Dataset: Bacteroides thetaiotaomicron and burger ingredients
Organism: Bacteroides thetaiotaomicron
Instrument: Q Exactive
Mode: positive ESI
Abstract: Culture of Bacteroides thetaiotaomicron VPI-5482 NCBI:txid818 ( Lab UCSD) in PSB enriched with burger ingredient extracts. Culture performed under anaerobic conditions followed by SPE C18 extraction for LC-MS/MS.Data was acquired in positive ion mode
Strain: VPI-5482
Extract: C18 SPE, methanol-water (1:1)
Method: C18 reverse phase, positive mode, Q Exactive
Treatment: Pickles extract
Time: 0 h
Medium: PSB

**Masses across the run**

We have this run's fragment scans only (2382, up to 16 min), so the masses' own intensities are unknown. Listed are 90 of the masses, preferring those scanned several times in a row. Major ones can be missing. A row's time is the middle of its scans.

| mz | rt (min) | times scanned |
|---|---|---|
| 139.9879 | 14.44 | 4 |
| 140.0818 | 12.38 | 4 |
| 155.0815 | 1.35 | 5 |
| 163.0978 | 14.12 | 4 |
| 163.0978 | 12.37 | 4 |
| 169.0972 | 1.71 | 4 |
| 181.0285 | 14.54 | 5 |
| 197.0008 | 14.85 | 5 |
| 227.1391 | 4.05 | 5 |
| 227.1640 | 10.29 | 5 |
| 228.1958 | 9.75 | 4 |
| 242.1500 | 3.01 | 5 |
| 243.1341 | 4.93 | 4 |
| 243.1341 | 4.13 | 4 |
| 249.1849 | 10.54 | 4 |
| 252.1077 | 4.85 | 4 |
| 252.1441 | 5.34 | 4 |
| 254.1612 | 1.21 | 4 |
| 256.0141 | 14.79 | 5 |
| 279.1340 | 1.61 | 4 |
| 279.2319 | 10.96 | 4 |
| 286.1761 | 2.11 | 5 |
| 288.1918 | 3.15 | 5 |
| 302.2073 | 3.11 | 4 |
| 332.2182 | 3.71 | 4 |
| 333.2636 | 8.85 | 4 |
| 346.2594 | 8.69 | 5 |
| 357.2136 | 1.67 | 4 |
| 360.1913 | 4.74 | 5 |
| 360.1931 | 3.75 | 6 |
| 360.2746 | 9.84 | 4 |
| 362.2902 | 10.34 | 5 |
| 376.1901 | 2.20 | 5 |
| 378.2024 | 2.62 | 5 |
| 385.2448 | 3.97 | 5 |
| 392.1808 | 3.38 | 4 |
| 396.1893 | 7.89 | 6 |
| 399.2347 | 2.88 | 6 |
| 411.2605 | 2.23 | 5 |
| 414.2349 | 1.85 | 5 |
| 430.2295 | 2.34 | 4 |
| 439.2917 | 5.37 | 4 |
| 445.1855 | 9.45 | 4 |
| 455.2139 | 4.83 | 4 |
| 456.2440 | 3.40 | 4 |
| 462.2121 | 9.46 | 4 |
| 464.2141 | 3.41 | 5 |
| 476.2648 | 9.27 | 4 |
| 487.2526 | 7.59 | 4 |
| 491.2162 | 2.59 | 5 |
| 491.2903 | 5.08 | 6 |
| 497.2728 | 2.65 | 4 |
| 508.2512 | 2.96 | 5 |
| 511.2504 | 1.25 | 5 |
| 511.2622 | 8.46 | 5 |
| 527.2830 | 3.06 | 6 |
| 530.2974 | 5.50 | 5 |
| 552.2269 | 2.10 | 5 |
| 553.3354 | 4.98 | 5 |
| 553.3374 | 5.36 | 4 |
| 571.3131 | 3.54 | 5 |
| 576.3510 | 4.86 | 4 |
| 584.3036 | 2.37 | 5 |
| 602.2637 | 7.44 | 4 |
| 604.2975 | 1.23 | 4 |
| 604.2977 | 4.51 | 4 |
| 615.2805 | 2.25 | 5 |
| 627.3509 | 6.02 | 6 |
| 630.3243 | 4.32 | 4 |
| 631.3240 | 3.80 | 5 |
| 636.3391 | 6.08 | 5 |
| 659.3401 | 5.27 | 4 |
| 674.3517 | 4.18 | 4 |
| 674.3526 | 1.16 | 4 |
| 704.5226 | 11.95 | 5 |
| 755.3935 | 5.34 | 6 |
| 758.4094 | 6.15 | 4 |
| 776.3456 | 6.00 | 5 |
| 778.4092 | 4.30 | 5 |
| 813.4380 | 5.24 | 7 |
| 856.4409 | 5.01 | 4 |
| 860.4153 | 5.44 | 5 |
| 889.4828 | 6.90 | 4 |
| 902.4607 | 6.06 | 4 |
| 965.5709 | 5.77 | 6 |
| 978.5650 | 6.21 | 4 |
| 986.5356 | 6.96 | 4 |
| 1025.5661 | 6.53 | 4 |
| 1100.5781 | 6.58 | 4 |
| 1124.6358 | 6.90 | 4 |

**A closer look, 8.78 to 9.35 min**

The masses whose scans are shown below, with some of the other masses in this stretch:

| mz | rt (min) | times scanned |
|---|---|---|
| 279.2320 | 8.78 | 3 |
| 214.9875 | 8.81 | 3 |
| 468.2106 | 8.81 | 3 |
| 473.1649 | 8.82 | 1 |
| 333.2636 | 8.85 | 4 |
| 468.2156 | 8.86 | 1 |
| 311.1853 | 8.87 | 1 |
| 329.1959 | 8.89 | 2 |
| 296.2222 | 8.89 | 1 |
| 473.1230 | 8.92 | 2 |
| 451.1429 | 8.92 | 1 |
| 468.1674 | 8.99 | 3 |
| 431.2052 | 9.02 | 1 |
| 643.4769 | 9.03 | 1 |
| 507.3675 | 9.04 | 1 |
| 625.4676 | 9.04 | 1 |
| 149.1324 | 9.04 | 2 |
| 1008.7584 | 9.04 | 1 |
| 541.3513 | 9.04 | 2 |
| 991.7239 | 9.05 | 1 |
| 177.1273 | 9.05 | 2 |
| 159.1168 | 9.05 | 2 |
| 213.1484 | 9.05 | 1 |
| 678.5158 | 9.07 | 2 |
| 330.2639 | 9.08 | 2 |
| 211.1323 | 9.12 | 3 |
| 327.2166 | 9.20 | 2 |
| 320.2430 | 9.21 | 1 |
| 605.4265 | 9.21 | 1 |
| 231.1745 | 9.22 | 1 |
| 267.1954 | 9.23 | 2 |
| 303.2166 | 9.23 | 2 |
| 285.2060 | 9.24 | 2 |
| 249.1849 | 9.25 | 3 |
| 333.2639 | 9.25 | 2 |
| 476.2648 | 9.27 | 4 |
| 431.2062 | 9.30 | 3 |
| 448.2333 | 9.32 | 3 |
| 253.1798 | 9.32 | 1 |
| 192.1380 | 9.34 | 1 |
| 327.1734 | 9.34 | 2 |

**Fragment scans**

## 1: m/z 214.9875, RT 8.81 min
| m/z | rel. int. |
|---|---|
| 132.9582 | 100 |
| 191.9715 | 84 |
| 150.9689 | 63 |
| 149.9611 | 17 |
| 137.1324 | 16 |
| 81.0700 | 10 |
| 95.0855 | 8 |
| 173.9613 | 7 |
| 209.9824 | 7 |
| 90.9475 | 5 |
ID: Likely inorganic or metal-containing ion.

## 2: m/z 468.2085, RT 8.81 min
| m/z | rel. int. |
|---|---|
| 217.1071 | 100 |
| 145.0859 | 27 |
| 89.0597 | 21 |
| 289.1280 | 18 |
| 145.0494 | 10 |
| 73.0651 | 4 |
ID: Tentative formulas, best first: C19H34NO12+, score 0.55. The first would be C19H30O12 as [M+NH4]+. Under C19H34NO12+: fragments: 289.1280 C13H21O7+, 217.1071 C10H17O5+, 145.0859 C7H13O3+, 145.0494 C6H9O4+, 89.0597 C4H9O2+, 73.0651 C4H9O+. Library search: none.

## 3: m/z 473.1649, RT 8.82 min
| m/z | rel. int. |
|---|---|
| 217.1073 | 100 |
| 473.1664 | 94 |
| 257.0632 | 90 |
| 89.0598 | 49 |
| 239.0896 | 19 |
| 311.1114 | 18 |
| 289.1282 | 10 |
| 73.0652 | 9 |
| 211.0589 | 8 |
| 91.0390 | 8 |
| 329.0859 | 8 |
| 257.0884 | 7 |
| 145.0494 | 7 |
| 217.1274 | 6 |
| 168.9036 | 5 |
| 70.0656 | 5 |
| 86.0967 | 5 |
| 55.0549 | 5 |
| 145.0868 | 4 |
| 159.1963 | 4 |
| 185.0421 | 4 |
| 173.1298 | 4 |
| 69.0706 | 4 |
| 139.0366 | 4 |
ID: Mass differences fit C6H10O5 to 311.1114. By mass alone: 145.0494 C6H9O4+, 91.0390 C3H7O3+, 89.0598 C4H9O2+, 73.0652 C4H9O+, 70.0656 C4H8N+. Possible markers: 89.0598 (polyethylene glycol unit). No formula scored well. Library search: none.

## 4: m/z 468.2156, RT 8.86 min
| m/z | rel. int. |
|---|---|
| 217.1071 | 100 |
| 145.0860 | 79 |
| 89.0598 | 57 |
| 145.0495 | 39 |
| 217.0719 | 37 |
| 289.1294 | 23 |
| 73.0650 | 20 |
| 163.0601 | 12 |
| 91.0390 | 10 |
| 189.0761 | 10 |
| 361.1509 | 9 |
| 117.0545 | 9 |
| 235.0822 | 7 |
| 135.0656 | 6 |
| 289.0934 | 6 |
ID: By mass alone: 163.0601 C6H11O5+, 145.0860 C7H13O3+, 145.0495 C6H9O4+, 135.0656 C5H11O4+, 117.0545 C5H9O3+, 91.0390 C3H7O3+, 89.0598 C4H9O2+, 73.0650 C4H9O+. Possible markers: 89.0598 (polyethylene glycol unit). No formula scored well. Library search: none.

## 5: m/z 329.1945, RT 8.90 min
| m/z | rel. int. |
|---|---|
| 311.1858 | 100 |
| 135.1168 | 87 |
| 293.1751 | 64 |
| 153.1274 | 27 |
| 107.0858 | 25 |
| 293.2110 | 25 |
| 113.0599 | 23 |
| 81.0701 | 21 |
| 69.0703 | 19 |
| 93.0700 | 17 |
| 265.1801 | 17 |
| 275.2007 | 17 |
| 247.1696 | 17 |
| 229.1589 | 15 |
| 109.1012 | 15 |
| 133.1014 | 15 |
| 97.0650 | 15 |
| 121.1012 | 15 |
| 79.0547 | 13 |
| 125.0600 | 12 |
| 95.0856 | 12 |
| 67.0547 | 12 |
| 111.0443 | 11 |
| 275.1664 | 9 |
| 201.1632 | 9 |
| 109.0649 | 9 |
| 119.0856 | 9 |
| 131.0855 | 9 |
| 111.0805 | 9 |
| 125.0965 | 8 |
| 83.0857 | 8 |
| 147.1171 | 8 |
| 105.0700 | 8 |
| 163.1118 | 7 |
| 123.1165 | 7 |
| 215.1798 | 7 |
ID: Composition C17H29O6+; not identified further.
Fragment ions: 311.1858 C17H27O5+ (H2O lost) | 293.1751 C17H25O4+ (2 H2O lost) | 265.1801 C16H25O3+ (CH2O2 + H2O lost) | 247.1696 C16H23O2+ | 229.1589 C16H21O+ | 215.1798 C16H23+ | 201.1632 C15H21+ | 163.1118 C11H15O+ | 153.1274 C10H17O+ | 147.1171 C11H15+ | 135.1168 C10H15+ | 133.1014 C10H13+ | 131.0855 C10H11+ | 125.0965 C8H13O+ | 125.0600 C7H9O2+ | 123.1165 C9H15+ | 121.1012 C9H13+ | 119.0856 C9H11+ | 113.0599 C6H9O2+ | 111.0805 C7H11O+ | 111.0443 C6H7O2+ | 109.1012 C8H13+ | 109.0649 C7H9O+ | 107.0858 C8H11+ | 105.0700 C8H9+ | 97.0650 C6H9O+ | 95.0856 C7H11+ | 93.0700 C7H9+ | 83.0857 C6H11+ | 81.0701 C6H9+ | 79.0547 C6H7+ | 69.0703 C5H9+ | 67.0547 C5H7+

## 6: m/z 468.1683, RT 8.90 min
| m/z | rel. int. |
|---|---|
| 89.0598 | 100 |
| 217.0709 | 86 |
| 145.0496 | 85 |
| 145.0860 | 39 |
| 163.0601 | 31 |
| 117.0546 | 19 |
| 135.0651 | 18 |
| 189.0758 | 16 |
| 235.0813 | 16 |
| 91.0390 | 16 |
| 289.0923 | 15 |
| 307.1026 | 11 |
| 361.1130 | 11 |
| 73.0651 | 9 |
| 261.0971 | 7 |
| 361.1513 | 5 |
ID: By mass alone: 163.0601 C6H11O5+, 145.0860 C7H13O3+, 145.0496 C6H9O4+, 135.0651 C5H11O4+, 117.0546 C5H9O3+, 91.0390 C3H7O3+, 89.0598 C4H9O2+, 73.0651 C4H9O+. Possible markers: 163.0601 (hexose oxonium), 89.0598 (polyethylene glycol unit). Tentative formulas, best first: C22H30NO8S+, score 0.46; C16H31NNaO13+, score 0.11. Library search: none.

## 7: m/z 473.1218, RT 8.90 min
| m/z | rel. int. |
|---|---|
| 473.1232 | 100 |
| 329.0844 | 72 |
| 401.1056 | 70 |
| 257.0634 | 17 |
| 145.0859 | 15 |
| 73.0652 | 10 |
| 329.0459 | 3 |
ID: By mass alone: 145.0859 C7H13O3+, 73.0652 C4H9O+. No formula scored well. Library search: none.

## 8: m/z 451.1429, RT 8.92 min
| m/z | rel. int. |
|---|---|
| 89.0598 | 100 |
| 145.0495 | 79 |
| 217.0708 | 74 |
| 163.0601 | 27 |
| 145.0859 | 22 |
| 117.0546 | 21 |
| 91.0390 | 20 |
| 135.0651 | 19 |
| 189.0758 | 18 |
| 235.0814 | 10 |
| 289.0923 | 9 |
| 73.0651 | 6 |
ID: Tentative formulas, best first: C16H28NaO13+, score 0.50; C18H27O13+, score 0.33. The first would be C16H28O13 as [M+Na]+. Under C16H28NaO13+: assigned ions: 289.0923 C12H17O8+, 235.0814 C9H15O7+, 217.0708 C9H13O6+, 189.0758 C8H13O5+, 163.0601 C6H11O5+, 145.0859 C7H13O3+, 145.0495 C6H9O4+, 135.0651 C5H11O4+, 117.0546 C5H9O3+, 91.0390 C3H7O3+, 89.0598 C4H9O2+, 73.0651 C4H9O+. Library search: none.

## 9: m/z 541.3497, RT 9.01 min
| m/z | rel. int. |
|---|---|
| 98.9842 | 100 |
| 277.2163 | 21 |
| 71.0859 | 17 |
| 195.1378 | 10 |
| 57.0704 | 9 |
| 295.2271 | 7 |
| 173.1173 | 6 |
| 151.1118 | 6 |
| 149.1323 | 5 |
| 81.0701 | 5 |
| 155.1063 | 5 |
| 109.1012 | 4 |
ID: By mass alone: 173.1173 C9H17O3+, 151.1118 C10H15O+, 149.1323 C11H17+, 81.0701 C6H9+, 71.0859 C5H11+, 57.0704 C4H9+. Tentative formulas, best first: C26H54O9P+, score 0.29; C31H50NaO6+, score 0.10. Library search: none.

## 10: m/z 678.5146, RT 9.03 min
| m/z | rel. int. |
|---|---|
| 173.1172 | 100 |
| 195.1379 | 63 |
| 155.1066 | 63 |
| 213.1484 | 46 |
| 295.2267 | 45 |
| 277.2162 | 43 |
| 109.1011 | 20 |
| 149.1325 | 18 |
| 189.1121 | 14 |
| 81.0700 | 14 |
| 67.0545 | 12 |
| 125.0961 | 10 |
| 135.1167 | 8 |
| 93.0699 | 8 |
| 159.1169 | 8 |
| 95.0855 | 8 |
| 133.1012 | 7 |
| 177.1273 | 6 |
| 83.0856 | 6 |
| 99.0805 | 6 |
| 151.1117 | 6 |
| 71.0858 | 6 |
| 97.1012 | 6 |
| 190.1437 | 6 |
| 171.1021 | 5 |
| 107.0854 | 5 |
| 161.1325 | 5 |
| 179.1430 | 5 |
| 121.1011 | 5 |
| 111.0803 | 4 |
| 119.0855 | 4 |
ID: Ion C36H72NO10+, likely [M+NH4]+ of C36H68O10; structure open.
Fragment ions: 295.2267 C18H31O3+ | 277.2162 C18H29O2+ | 213.1484 C12H21O3+ | 195.1379 C12H19O2+ | 190.1437 C9H20NO3+ | 189.1121 C9H17O4+ | 179.1430 C12H19O+ | 177.1273 C12H17O+ | 173.1172 C9H17O3+ | 171.1021 C9H15O3+ | 161.1325 C12H17+ | 159.1169 C12H15+ | 155.1066 C9H15O2+ | 151.1117 C10H15O+ | 149.1325 C11H17+ | 135.1167 C10H15+ | 133.1012 C10H13+ | 125.0961 C8H13O+ | 121.1011 C9H13+ | 119.0855 C9H11+ | 111.0803 C7H11O+ | 109.1011 C8H13+ | 107.0854 C8H11+ | 99.0805 C6H11O+ | 97.1012 C7H13+ | 95.0855 C7H11+ | 93.0699 C7H9+ | 83.0856 C6H11+ | 81.0700 C6H9+ | 71.0858 C5H11+ | 67.0545 C5H7+

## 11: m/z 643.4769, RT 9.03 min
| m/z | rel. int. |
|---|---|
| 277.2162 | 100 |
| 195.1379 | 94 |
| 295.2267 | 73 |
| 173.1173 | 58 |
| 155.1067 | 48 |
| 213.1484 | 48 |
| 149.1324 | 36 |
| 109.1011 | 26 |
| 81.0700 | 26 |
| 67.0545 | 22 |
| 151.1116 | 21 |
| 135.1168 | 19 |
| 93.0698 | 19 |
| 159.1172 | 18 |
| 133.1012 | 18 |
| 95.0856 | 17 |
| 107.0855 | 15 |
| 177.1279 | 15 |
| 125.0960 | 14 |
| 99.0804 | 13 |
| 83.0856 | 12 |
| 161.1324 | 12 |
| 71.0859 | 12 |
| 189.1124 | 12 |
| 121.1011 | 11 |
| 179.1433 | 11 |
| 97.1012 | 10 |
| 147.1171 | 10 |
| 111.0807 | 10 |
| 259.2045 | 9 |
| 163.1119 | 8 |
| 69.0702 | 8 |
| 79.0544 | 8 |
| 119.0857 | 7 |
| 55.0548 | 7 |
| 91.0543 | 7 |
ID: Appears at about the same time as scan 10, and together they fit one molecule, C36H68O10, as [M+NH4]+ there and [M+H-H2O]+ here. So this ion is probably C36H67O9+.
Fragment ions: 295.2267 C18H31O3+ | 277.2162 C18H29O2+ | 213.1484 C12H21O3+ | 195.1379 C12H19O2+ | 189.1124 C9H17O4+ | 179.1433 C12H19O+ | 177.1279 C12H17O+ | 173.1173 C9H17O3+ | 163.1119 C11H15O+ | 161.1324 C12H17+ | 159.1172 C12H15+ | 155.1067 C9H15O2+ | 151.1116 C10H15O+ | 149.1324 C11H17+ | 147.1171 C11H15+ | 135.1168 C10H15+ | 133.1012 C10H13+ | 125.0960 C8H13O+ | 121.1011 C9H13+ | 119.0857 C9H11+ | 111.0807 C7H11O+ | 109.1011 C8H13+ | 107.0855 C8H11+ | 99.0804 C6H11O+ | 97.1012 C7H13+ | 95.0856 C7H11+ | 93.0698 C7H9+ | 91.0543 C7H7+ | 83.0856 C6H11+ | 81.0700 C6H9+ | 79.0544 C6H7+ | 71.0859 C5H11+ | 69.0702 C5H9+ | 67.0545 C5H7+ | 55.0548 C4H7+

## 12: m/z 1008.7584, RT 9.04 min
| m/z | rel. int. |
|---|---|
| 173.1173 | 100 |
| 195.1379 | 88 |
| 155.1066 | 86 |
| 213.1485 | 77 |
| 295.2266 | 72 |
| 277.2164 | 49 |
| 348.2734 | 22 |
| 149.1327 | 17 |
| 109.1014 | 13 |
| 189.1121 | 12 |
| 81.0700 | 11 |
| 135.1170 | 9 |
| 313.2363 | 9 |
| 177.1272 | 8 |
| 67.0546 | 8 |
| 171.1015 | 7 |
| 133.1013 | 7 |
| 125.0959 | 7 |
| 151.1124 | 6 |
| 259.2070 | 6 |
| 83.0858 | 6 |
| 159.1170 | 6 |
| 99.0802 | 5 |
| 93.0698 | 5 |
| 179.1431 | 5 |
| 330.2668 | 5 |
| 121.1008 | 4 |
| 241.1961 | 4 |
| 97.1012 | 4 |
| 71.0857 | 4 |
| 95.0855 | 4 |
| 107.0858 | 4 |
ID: By mass alone: 173.1173 C9H17O3+, 171.1015 C9H15O3+, 159.1170 C12H15+, 155.1066 C9H15O2+, 149.1327 C11H17+, 135.1170 C10H15+, 133.1013 C10H13+, 125.0959 C8H13O+, 109.1014 C8H13+, 99.0802 C6H11O+, 93.0698 C7H9+, 83.0858 C6H11+, 81.0700 C6H9+, 67.0546 C5H7+. No formula scored well. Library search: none.

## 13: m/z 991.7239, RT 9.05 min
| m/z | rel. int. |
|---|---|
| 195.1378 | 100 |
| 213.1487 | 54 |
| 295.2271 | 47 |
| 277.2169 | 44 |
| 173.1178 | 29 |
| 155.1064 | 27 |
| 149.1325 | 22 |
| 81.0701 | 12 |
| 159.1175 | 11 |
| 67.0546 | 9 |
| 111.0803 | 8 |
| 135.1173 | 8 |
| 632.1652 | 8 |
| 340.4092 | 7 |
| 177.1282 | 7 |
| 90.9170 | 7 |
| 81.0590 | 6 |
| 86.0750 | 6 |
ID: By mass alone: 173.1178 C9H17O3+, 155.1064 C9H15O2+, 149.1325 C11H17+, 135.1173 C10H15+, 111.0803 C7H11O+, 81.0701 C6H9+, 67.0546 C5H7+. No formula scored well. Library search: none.

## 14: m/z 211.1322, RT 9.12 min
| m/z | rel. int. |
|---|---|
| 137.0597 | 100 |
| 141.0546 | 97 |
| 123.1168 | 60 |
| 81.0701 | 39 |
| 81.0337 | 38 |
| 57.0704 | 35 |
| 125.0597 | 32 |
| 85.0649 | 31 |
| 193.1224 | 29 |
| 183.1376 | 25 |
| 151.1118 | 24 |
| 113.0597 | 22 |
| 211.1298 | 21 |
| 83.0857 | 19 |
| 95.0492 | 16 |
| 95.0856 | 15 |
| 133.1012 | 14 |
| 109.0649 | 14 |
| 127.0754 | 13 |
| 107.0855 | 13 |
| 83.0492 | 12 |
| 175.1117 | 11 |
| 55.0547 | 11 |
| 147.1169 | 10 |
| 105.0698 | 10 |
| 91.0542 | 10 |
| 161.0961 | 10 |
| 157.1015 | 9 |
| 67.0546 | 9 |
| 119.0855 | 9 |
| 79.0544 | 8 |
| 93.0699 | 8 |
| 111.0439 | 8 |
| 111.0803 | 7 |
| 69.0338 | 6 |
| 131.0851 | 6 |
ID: Composition C12H19O3+; not identified further. This scan alone may not settle the call.
Chance of each structure for C12H18O3 [M+H]+: 2-furan-octanoic acid, O=C(O)CCCCCCCc1ccco1, p=38% | none of these, p=62%
Fragment ions: 193.1224 C12H17O2+ (H2O lost) | 183.1376 C11H19O2+ (CO lost) | 175.1117 C12H15O+ (2 H2O lost) | 161.0961 C11H13O+ | 157.1015 C12H13+ (3 H2O lost) | 151.1118 C10H15O+ (C2H4O2 lost) | 147.1169 C11H15+ (CH2O2 + H2O lost) | 141.0546 C7H9O3+ (C5H10 lost) | 137.0597 C8H9O2+ (C4H10O lost) | 133.1012 C10H13+ (C2H6O3 lost) | 131.0851 C10H11+ | 127.0754 C7H11O2+ (C5H8O lost) | 125.0597 C7H9O2+ (C5H10O lost) | 123.1168 C9H15+ (C3H4O3 lost) | 119.0855 C9H11+ (C3H8O3 lost) | 113.0597 C6H9O2+ (C6H10O lost) | 111.0803 C7H11O+ | 111.0439 C6H7O2+ | 109.0649 C7H9O+ | 107.0855 C8H11+ | 105.0698 C8H9+ | 95.0856 C7H11+ | 95.0492 C6H7O+ | 93.0699 C7H9+ | 91.0542 C7H7+ | 85.0649 C5H9O+ | 83.0857 C6H11+ | 83.0492 C5H7O+ | 81.0701 C6H9+ | 81.0337 C5H5O+ | 79.0544 C6H7+ | 69.0338 C4H5O+ | 67.0546 C5H7+ | 57.0704 C4H9+ | 55.0547 C4H7+

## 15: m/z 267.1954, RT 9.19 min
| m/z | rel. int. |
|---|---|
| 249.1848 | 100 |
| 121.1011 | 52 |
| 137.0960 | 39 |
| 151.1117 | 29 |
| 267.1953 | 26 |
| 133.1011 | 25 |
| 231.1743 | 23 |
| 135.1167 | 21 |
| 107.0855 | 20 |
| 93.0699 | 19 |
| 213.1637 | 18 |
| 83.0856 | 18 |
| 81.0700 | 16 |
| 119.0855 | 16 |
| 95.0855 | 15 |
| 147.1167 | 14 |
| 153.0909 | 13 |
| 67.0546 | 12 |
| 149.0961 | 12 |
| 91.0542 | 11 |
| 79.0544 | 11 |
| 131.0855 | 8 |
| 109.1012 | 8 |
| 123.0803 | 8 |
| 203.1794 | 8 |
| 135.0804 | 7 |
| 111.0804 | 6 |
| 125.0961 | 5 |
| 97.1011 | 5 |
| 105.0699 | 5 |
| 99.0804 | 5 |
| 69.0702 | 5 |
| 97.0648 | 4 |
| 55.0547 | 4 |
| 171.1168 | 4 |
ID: Composition C16H27O3+; not identified further.
Fragment ions: 267.1953 C16H27O3+ precursor | 249.1848 C16H25O2+ (H2O lost) | 231.1743 C16H23O+ (2 H2O lost) | 213.1637 C16H21+ (3 H2O lost) | 203.1794 C15H23+ (CH2O2 + H2O lost) | 171.1168 C13H15+ | 153.0909 C9H13O2+ | 151.1117 C10H15O+ | 149.0961 C10H13O+ | 147.1167 C11H15+ | 137.0960 C9H13O+ | 135.1167 C10H15+ | 135.0804 C9H11O+ | 133.1011 C10H13+ | 131.0855 C10H11+ | 125.0961 C8H13O+ | 123.0803 C8H11O+ | 121.1011 C9H13+ | 119.0855 C9H11+ | 111.0804 C7H11O+ | 109.1012 C8H13+ | 107.0855 C8H11+ | 105.0699 C8H9+ | 99.0804 C6H11O+ | 97.1011 C7H13+ | 97.0648 C6H9O+ | 95.0855 C7H11+ | 93.0699 C7H9+ | 91.0542 C7H7+ | 83.0856 C6H11+ | 81.0700 C6H9+ | 79.0544 C6H7+ | 69.0702 C5H9+ | 67.0546 C5H7+ | 55.0547 C4H7+

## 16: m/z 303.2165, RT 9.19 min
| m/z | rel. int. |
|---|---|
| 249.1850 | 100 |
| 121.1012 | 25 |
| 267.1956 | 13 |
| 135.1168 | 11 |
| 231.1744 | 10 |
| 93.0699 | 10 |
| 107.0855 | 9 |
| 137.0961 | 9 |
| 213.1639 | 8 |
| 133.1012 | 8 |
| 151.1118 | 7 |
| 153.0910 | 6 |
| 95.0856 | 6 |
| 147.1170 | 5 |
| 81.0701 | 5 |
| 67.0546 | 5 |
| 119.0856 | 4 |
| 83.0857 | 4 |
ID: Ion C16H31O5+, likely [M+H]+ of C16H30O5; structure open. Class: Fatty Acyls.
Fragment ions: 267.1956 C16H27O3+ (2 H2O lost) | 249.1850 C16H25O2+ (3 H2O lost) | 231.1744 C16H23O+ | 213.1639 C16H21+ | 153.0910 C9H13O2+ | 151.1118 C10H15O+ | 147.1170 C11H15+ | 137.0961 C9H13O+ | 135.1168 C10H15+ | 133.1012 C10H13+ | 121.1012 C9H13+ | 119.0856 C9H11+ | 107.0855 C8H11+ | 95.0856 C7H11+ | 93.0699 C7H9+ | 83.0857 C6H11+ | 81.0701 C6H9+ | 67.0546 C5H7+

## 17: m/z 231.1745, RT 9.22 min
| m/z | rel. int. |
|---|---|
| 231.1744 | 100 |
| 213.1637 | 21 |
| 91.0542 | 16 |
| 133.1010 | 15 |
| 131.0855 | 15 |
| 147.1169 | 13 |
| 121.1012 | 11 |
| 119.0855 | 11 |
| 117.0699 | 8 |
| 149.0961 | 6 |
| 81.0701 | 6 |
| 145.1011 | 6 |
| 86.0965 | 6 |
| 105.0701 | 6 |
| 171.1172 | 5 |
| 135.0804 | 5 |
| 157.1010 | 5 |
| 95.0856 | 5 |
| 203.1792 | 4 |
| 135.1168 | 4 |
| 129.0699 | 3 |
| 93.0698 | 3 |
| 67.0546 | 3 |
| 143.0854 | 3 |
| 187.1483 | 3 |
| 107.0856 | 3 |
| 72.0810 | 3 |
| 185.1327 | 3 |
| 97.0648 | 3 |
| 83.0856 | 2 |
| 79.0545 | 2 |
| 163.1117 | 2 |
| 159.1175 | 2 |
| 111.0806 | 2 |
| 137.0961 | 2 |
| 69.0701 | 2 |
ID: Mass differences fit H2O to 213.1637, CO to 203.1792, C2H6O to 185.1327, C5H8 to 163.1117. By mass alone: 171.1172 C13H15+, 163.1117 C11H15O+, 157.1010 C12H13+, 149.0961 C10H13O+, 147.1169 C11H15+, 145.1011 C11H13+, 143.0854 C11H11+, 137.0961 C9H13O+, 135.1168 C10H15+, 135.0804 C9H11O+, 133.1010 C10H13+, 131.0855 C10H11+, 129.0699 C10H9+, 121.1012 C9H13+, 119.0855 C9H11+, 117.0699 C9H9+, 111.0806 C7H11O+, 107.0856 C8H11+, 105.0701 C8H9+, 97.0648 C6H9O+, 95.0856 C7H11+, 93.0698 C7H9+, 91.0542 C7H7+, 83.0856 C6H11+, 81.0701 C6H9+, 79.0545 C6H7+, 69.0701 C5H9+, 67.0546 C5H7+. Possible markers: 91.0542 (benzyl or tropylium). No formula scored well. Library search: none.

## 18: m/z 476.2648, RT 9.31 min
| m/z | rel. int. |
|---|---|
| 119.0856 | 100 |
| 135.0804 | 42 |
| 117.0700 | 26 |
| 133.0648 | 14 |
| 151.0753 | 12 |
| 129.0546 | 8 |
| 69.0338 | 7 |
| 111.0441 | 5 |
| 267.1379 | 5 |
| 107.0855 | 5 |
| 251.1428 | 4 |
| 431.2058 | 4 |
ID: Ion formula probably C26H38NO7+.
Fragment ions: 431.2058 C24H31O7+ (C2H7N lost) | 267.1379 C18H19O2+ | 251.1428 C18H19O+ | 151.0753 C9H11O2+ | 135.0804 C9H11O+ | 133.0648 C9H9O+ | 129.0546 C6H9O3+ | 119.0856 C9H11+ | 117.0700 C9H9+ | 111.0441 C6H7O2+ | 107.0855 C8H11+ | 69.0338 C4H5O+

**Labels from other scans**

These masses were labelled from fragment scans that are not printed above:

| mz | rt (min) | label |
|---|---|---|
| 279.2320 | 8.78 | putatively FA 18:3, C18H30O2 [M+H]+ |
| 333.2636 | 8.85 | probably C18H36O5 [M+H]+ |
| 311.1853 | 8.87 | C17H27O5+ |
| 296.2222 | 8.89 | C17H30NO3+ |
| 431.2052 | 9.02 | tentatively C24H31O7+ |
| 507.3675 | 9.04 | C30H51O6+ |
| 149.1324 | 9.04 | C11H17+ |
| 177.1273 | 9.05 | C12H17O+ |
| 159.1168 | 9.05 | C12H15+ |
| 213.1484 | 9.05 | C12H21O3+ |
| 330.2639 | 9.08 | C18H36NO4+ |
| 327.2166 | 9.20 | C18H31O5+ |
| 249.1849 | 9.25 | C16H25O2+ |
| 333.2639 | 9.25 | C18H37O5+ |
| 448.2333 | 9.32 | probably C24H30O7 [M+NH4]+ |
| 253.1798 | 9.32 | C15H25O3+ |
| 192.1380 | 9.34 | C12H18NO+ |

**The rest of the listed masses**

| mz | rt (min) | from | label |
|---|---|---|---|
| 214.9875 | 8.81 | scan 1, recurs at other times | probably an inorganic or metal-containing ion (perhaps background, or a peak's tail) |
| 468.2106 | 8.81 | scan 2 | no label |
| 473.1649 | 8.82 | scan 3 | no label |
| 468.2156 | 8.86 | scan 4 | no label |
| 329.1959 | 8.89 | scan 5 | C17H29O6+ |
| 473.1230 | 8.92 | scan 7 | no label |
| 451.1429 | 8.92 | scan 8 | no label |
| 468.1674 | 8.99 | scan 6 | no label |
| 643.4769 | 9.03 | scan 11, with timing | probably [M+H-H2O]+ of the molecule that gives 678.5158 (C36H68O10) |
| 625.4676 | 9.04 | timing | probably [M+H-2H2O]+ of the molecule that gives 678.5158 (C36H68O10) |
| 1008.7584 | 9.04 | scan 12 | no label |
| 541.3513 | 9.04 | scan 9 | no label |
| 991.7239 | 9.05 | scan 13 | no label |
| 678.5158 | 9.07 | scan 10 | probably C36H68O10 [M+NH4]+ |
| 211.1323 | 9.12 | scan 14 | probably C12H19O3+ |
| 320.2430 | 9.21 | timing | probably [M+NH4]+ of the molecule that gives 303.2166 (C16H30O5) |
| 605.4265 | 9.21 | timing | probably [2M+H]+ of the molecule that gives 303.2166 (C16H30O5) |
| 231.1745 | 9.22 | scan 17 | no label |
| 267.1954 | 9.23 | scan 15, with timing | probably [M+H-2H2O]+ of the molecule that gives 303.2166 (C16H30O5) |
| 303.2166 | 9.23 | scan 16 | probably C16H30O5 [M+H]+ |
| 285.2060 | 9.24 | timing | probably [M+H-H2O]+ of the molecule that gives 303.2166 (C16H30O5) |
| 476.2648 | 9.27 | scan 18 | tentatively C26H38NO7+ |
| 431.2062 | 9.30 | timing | probably [M+H]+ of the molecule that gives 448.2333 (C24H30O7) |
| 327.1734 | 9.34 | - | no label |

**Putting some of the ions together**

- At 9.07 min, 3 masses probably come from one molecule, C36H68O10: 678.5158 [M+NH4]+, 643.4769 [M+H-H2O]+ and 625.4676 [M+H-2H2O]+.
- At 9.23 min, 5 masses probably come from one molecule, C16H30O5: 303.2166 [M+H]+, 320.2430 [M+NH4]+, 285.2060 [M+H-H2O]+, 267.1954 [M+H-2H2O]+ and 605.4265 [2M+H]+.
- At 9.32 min, 2 masses probably come from one molecule, C24H30O7: 448.2333 [M+NH4]+ and 431.2062 [M+H]+.